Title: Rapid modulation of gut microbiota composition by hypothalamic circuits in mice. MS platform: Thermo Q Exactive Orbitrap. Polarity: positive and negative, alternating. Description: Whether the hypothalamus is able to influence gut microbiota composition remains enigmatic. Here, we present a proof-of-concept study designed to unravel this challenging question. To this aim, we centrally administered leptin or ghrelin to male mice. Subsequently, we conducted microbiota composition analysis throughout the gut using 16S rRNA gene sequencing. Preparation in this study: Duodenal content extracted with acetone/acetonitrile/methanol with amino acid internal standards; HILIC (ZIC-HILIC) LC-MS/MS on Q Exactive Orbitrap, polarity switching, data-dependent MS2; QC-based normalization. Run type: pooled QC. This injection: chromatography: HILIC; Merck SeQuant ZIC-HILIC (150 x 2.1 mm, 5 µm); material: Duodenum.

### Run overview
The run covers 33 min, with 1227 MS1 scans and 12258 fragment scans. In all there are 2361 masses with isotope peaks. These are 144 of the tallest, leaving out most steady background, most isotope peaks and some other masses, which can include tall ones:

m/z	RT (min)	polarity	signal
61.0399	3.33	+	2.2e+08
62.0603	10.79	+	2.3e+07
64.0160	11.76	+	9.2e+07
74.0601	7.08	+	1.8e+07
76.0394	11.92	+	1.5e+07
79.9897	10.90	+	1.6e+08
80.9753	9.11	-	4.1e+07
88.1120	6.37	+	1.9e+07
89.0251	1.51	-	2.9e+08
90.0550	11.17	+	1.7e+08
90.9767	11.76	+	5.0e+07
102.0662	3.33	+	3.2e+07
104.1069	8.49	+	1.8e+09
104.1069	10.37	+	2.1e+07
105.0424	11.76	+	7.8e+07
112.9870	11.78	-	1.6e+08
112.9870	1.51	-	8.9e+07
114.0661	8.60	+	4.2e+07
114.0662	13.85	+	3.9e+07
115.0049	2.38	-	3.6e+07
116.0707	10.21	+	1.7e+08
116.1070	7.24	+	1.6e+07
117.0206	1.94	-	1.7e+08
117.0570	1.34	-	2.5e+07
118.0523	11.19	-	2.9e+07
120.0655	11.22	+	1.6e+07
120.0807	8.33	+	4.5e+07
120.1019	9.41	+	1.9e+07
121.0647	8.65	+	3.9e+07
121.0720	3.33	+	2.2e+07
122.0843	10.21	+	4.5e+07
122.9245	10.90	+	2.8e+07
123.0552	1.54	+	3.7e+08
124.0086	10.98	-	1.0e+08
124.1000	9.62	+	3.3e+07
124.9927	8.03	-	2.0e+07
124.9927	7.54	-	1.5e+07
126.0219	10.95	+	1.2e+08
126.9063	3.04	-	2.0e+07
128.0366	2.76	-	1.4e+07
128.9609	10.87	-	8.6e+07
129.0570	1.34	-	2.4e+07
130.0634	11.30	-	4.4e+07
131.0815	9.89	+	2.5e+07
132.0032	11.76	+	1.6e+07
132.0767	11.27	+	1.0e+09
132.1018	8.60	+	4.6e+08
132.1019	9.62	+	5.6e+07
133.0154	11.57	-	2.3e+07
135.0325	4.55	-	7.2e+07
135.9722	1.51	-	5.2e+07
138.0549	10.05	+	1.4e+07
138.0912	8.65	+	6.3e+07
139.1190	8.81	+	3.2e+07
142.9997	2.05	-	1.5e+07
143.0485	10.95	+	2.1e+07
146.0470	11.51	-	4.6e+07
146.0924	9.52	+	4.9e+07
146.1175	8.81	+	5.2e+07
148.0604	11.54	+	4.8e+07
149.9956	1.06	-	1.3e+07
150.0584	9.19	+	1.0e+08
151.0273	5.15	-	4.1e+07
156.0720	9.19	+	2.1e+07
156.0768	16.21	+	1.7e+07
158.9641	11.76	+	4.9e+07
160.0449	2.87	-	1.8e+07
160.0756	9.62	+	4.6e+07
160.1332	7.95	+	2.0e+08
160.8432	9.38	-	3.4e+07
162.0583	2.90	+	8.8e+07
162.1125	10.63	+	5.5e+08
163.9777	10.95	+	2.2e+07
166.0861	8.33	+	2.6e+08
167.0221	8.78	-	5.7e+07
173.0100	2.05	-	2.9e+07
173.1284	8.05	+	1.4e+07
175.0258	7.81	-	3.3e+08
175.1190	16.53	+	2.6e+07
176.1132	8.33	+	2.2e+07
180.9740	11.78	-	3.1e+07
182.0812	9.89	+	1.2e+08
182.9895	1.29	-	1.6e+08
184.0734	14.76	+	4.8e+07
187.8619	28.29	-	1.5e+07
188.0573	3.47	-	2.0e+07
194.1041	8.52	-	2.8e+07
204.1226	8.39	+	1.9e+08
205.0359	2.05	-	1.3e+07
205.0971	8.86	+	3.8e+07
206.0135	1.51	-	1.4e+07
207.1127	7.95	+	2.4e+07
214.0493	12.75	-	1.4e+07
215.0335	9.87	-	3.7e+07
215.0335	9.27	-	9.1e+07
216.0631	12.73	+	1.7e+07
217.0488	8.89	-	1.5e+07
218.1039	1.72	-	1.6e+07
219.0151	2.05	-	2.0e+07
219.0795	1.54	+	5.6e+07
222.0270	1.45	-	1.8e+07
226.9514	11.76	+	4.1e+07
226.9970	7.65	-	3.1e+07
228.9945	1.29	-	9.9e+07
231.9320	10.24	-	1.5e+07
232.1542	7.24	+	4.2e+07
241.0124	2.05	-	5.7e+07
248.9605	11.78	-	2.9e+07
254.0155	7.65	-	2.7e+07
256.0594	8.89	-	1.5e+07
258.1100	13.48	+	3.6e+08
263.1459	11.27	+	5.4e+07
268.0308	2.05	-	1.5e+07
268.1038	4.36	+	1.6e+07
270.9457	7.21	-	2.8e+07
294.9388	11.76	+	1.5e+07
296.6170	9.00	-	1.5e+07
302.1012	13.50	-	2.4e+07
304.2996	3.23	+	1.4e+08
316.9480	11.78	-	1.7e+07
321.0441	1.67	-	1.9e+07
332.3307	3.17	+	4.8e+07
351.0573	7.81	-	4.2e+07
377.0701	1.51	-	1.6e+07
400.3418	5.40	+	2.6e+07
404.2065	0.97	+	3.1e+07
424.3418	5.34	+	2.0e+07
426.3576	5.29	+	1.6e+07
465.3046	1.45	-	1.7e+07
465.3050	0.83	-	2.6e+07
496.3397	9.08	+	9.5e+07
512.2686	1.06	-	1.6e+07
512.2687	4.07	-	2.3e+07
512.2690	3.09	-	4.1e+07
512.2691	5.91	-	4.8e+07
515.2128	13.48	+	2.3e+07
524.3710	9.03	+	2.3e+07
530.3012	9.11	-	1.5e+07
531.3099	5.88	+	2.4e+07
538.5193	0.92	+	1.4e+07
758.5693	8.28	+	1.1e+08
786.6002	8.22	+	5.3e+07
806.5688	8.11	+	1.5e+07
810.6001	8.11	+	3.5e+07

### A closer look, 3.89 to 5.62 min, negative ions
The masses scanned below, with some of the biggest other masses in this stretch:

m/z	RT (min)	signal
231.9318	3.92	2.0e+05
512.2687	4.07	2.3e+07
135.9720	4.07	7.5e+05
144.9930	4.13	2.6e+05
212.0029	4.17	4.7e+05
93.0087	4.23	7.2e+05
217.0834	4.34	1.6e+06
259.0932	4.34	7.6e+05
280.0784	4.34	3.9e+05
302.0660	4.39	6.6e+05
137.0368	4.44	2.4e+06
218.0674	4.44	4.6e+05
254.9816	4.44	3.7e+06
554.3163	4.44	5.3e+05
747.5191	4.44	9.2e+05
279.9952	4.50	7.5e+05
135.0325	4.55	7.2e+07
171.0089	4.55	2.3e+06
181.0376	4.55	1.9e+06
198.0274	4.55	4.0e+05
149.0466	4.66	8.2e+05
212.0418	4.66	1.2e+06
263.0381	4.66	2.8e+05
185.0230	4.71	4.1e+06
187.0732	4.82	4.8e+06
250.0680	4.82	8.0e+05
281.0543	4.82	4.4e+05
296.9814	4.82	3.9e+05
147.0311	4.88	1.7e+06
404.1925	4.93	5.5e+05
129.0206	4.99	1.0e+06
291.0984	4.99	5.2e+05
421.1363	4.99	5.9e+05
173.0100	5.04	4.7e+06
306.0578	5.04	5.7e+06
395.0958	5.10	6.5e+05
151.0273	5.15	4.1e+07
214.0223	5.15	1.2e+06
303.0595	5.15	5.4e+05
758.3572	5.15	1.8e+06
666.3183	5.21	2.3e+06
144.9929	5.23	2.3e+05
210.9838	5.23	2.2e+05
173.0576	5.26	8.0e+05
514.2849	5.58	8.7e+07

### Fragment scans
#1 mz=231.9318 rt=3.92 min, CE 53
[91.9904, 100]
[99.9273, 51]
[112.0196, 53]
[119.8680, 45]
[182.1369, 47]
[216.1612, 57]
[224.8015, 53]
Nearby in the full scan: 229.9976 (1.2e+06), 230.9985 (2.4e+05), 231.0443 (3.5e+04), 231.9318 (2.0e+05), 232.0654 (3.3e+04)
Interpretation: Reads as inorganic or metal-containing ion. A better scan would help confirm this. Estimated probability 0.78.

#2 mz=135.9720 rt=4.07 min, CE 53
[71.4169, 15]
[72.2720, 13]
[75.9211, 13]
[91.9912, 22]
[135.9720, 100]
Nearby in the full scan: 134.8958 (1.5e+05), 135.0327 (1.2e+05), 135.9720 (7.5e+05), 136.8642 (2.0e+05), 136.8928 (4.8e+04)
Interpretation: Reads as inorganic or metal-containing ion. A better scan would help confirm this. Estimated probability 0.78.

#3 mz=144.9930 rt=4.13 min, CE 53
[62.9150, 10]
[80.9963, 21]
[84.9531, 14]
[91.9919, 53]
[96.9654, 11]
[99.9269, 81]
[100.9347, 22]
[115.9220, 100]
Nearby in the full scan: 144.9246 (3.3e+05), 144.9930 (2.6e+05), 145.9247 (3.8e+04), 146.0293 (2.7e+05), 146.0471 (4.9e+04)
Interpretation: Reads as inorganic or metal-containing ion. Estimated probability 0.80. The spectrum may be mixed.

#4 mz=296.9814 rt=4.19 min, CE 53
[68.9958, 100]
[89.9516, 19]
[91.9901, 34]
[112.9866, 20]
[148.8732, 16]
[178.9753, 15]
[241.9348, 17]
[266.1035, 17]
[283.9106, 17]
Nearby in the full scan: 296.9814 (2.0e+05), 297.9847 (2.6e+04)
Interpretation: The ion is C5H4F6NaO6-. This ion alone may not settle the call.

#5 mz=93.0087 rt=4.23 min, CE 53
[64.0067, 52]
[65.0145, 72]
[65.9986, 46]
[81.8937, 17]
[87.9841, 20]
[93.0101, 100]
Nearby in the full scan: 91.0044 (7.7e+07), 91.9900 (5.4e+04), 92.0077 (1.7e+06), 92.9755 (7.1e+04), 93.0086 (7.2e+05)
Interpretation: Precursor loses HCN to 65.9986, CO to 65.0145.

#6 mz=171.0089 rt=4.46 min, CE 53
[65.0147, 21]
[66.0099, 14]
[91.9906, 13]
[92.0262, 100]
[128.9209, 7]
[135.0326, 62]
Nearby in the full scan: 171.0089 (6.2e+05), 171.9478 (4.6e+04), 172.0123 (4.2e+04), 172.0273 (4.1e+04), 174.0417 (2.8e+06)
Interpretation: C5H4ClN4O-; most likely C5H5ClN4O as [M-H]-. No structure assigned. Estimated probability 0.77.
Chance of each structure for C5H5ClN4O [M-H]-: 6-amino-2-chloropyrimidine-4-carboxamide, NC(=O)c1cc(N)nc(Cl)n1 (12%) | other (88%)
Peak formulas, by exact mass: 92.0262 C4H2N3- (CH2ClNO lost) | 65.0147 C3HN2-

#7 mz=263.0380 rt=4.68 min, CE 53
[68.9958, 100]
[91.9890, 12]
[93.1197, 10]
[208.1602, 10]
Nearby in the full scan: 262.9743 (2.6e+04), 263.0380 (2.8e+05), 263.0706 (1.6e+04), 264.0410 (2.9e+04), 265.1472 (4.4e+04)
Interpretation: Tentative composition C7H10F3O7-. This ion alone may not settle the call. Estimated probability 0.57.
Peak formulas, by exact mass: 68.9958 CF3-

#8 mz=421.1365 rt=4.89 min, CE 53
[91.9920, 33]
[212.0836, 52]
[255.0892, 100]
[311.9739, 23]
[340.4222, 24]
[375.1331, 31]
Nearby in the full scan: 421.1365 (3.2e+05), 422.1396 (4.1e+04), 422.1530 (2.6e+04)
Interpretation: The ion is C18H21N4O8-. Estimated probability 0.99.
Peak formulas, by exact mass: 255.0892 C13H11N4O2- | 212.0836 C12H10N3O-

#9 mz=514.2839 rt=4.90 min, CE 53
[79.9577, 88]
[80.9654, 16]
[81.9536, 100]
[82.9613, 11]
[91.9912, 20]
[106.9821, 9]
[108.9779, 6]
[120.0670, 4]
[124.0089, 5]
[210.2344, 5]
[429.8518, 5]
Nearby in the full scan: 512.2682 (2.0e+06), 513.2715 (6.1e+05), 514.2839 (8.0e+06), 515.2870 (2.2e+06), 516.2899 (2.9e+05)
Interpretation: Tentative composition C26H44NO7S-. Estimated probability 0.85. Class: Steroids and steroid derivatives.
Peak formulas, by exact mass: 120.0670 C4H10NO3- | 80.9654 HO3S-

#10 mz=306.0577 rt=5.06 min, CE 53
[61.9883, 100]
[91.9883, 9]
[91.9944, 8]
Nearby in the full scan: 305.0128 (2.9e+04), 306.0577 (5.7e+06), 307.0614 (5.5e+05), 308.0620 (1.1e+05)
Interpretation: Tentative formulas, best first: C9H12N3O9- 0.73.

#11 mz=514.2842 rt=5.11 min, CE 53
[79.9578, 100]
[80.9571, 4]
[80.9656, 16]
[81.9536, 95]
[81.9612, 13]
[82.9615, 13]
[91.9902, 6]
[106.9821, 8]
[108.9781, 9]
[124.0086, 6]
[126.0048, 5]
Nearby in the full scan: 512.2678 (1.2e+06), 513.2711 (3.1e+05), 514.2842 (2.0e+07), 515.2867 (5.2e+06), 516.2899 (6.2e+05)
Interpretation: [M-H]- of C26H45NO7S; probably Taurocholic acid, CC(CCC(=O)NCCS(=O)(=O)O)C1CCC2C3C(O)CC4CC(O)CCC4(C)C3CC(O)C12C or a near isomer. Some main peaks are unassigned, so the spectrum may be mixed.

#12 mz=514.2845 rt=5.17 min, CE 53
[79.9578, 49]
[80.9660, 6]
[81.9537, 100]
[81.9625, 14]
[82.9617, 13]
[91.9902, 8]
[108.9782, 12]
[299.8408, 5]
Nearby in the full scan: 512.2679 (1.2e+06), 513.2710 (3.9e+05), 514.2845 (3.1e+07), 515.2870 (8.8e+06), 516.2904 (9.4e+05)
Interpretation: Tentative composition C26H44NO7S-. Some main peaks are unassigned, so the spectrum may be mixed.

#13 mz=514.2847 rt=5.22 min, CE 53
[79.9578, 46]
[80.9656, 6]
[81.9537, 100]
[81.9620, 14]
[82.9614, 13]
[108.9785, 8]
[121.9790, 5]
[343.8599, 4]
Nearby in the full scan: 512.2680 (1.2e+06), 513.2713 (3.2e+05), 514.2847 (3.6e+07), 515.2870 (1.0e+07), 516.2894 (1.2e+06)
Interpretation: Tentative composition C26H44NO7S-. Some main peaks are unassigned, so the spectrum may be mixed.

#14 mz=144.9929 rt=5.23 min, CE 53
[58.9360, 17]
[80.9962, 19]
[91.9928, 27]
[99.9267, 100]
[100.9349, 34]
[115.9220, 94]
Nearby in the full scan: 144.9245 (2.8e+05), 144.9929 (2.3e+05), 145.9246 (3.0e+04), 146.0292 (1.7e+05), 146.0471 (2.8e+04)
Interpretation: Reads as inorganic or metal-containing ion. Estimated probability 0.80. The spectrum may be mixed.

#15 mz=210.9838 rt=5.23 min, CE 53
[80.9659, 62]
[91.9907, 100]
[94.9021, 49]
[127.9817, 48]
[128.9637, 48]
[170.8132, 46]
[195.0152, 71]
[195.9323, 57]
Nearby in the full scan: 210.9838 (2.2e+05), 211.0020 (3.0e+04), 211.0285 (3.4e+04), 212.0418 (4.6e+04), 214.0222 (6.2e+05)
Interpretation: Reads as inorganic or metal-containing ion. Estimated probability 0.65.

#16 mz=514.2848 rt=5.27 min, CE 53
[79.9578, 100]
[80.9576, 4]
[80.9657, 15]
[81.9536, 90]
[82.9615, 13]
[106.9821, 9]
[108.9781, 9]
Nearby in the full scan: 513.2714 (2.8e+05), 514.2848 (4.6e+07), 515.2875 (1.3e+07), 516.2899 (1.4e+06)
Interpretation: C26H44NO7S-; most likely C26H45NO7S as [M-H]-. No structure assigned. Estimated probability 0.85. Class: Steroids and steroid derivatives.
Chance of each structure for C26H45NO7S [M-H]-: taurohyocholic acid, CC(CCC(=O)NCCS(=O)(=O)O)C1CCC2C3C(O)C(O)C4CC(O)CCC4(C)C3CCC12C (7%) | Taurocholic acid, CC(CCC(=O)NCCS(=O)(=O)O)C1CCC2C3C(O)CC4CC(O)CCC4(C)C3CC(O)C12C (6%) | CC(CCC(=O)NCCS(=O)(=O)O)C1CCC2C3(O)CCC4CC(O)CCC4(C)C3CC(O)C12C (4%) | other (83%)
Peak formulas, by exact mass: 80.9657 HO3S-

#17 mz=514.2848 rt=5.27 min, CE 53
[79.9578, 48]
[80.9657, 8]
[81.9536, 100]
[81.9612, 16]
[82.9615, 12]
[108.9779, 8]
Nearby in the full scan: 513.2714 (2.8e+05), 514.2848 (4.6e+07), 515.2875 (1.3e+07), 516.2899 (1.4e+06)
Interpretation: Tentative composition C26H44NO7S-. Some main peaks are unassigned, so the spectrum may be mixed.

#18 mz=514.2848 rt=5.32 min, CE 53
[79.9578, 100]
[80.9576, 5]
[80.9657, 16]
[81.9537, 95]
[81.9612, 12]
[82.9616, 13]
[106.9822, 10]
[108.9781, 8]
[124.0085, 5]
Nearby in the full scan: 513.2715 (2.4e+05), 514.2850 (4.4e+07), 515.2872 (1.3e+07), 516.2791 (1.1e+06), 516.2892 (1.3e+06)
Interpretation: [M-H]- of C26H45NO7S; probably Taurocholic acid, CC(CCC(=O)NCCS(=O)(=O)O)C1CCC2C3C(O)CC4CC(O)CCC4(C)C3CC(O)C12C or a near isomer. Some main peaks are unassigned, so the spectrum may be mixed.

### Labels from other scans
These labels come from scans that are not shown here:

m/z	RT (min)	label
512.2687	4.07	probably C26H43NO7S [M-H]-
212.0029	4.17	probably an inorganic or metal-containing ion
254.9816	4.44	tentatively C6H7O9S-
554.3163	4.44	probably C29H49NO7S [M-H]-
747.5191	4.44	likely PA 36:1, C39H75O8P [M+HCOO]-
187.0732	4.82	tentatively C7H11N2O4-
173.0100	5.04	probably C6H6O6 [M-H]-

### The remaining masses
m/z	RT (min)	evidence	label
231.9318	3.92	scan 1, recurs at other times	probably an inorganic or metal-containing ion (perhaps background, or a peak's tail)
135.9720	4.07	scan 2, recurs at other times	probably an inorganic or metal-containing ion (perhaps background, or a peak's tail)
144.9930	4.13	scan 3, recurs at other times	probably an inorganic or metal-containing ion (perhaps background, or a peak's tail)
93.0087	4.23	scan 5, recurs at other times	unknown (perhaps background, or a peak's tail)
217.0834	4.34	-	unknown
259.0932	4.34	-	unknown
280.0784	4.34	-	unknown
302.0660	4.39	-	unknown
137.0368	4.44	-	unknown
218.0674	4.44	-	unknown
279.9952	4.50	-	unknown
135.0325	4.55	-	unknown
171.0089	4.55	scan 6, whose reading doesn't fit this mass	unknown
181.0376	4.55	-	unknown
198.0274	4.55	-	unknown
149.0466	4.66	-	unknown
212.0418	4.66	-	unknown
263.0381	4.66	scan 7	tentatively C7H10F3O7-
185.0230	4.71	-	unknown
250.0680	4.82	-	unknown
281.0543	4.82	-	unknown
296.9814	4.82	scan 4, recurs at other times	probably C5H4F6NaO6- (perhaps background, or a peak's tail)
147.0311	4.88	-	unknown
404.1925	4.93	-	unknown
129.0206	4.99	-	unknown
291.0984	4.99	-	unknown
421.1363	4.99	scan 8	C18H21N4O8-
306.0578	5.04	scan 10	unknown
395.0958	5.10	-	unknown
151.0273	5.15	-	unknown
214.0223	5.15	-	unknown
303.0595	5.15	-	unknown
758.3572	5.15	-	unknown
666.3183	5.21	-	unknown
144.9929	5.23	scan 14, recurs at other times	probably an inorganic or metal-containing ion (perhaps background, or a peak's tail)
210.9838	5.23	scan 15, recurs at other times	probably an inorganic or metal-containing ion (perhaps background, or a peak's tail)
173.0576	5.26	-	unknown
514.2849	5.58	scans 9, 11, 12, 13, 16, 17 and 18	likely Taurocholic acid or an isomer, C26H45NO7S [M-H]- (the spectrum may be mixed)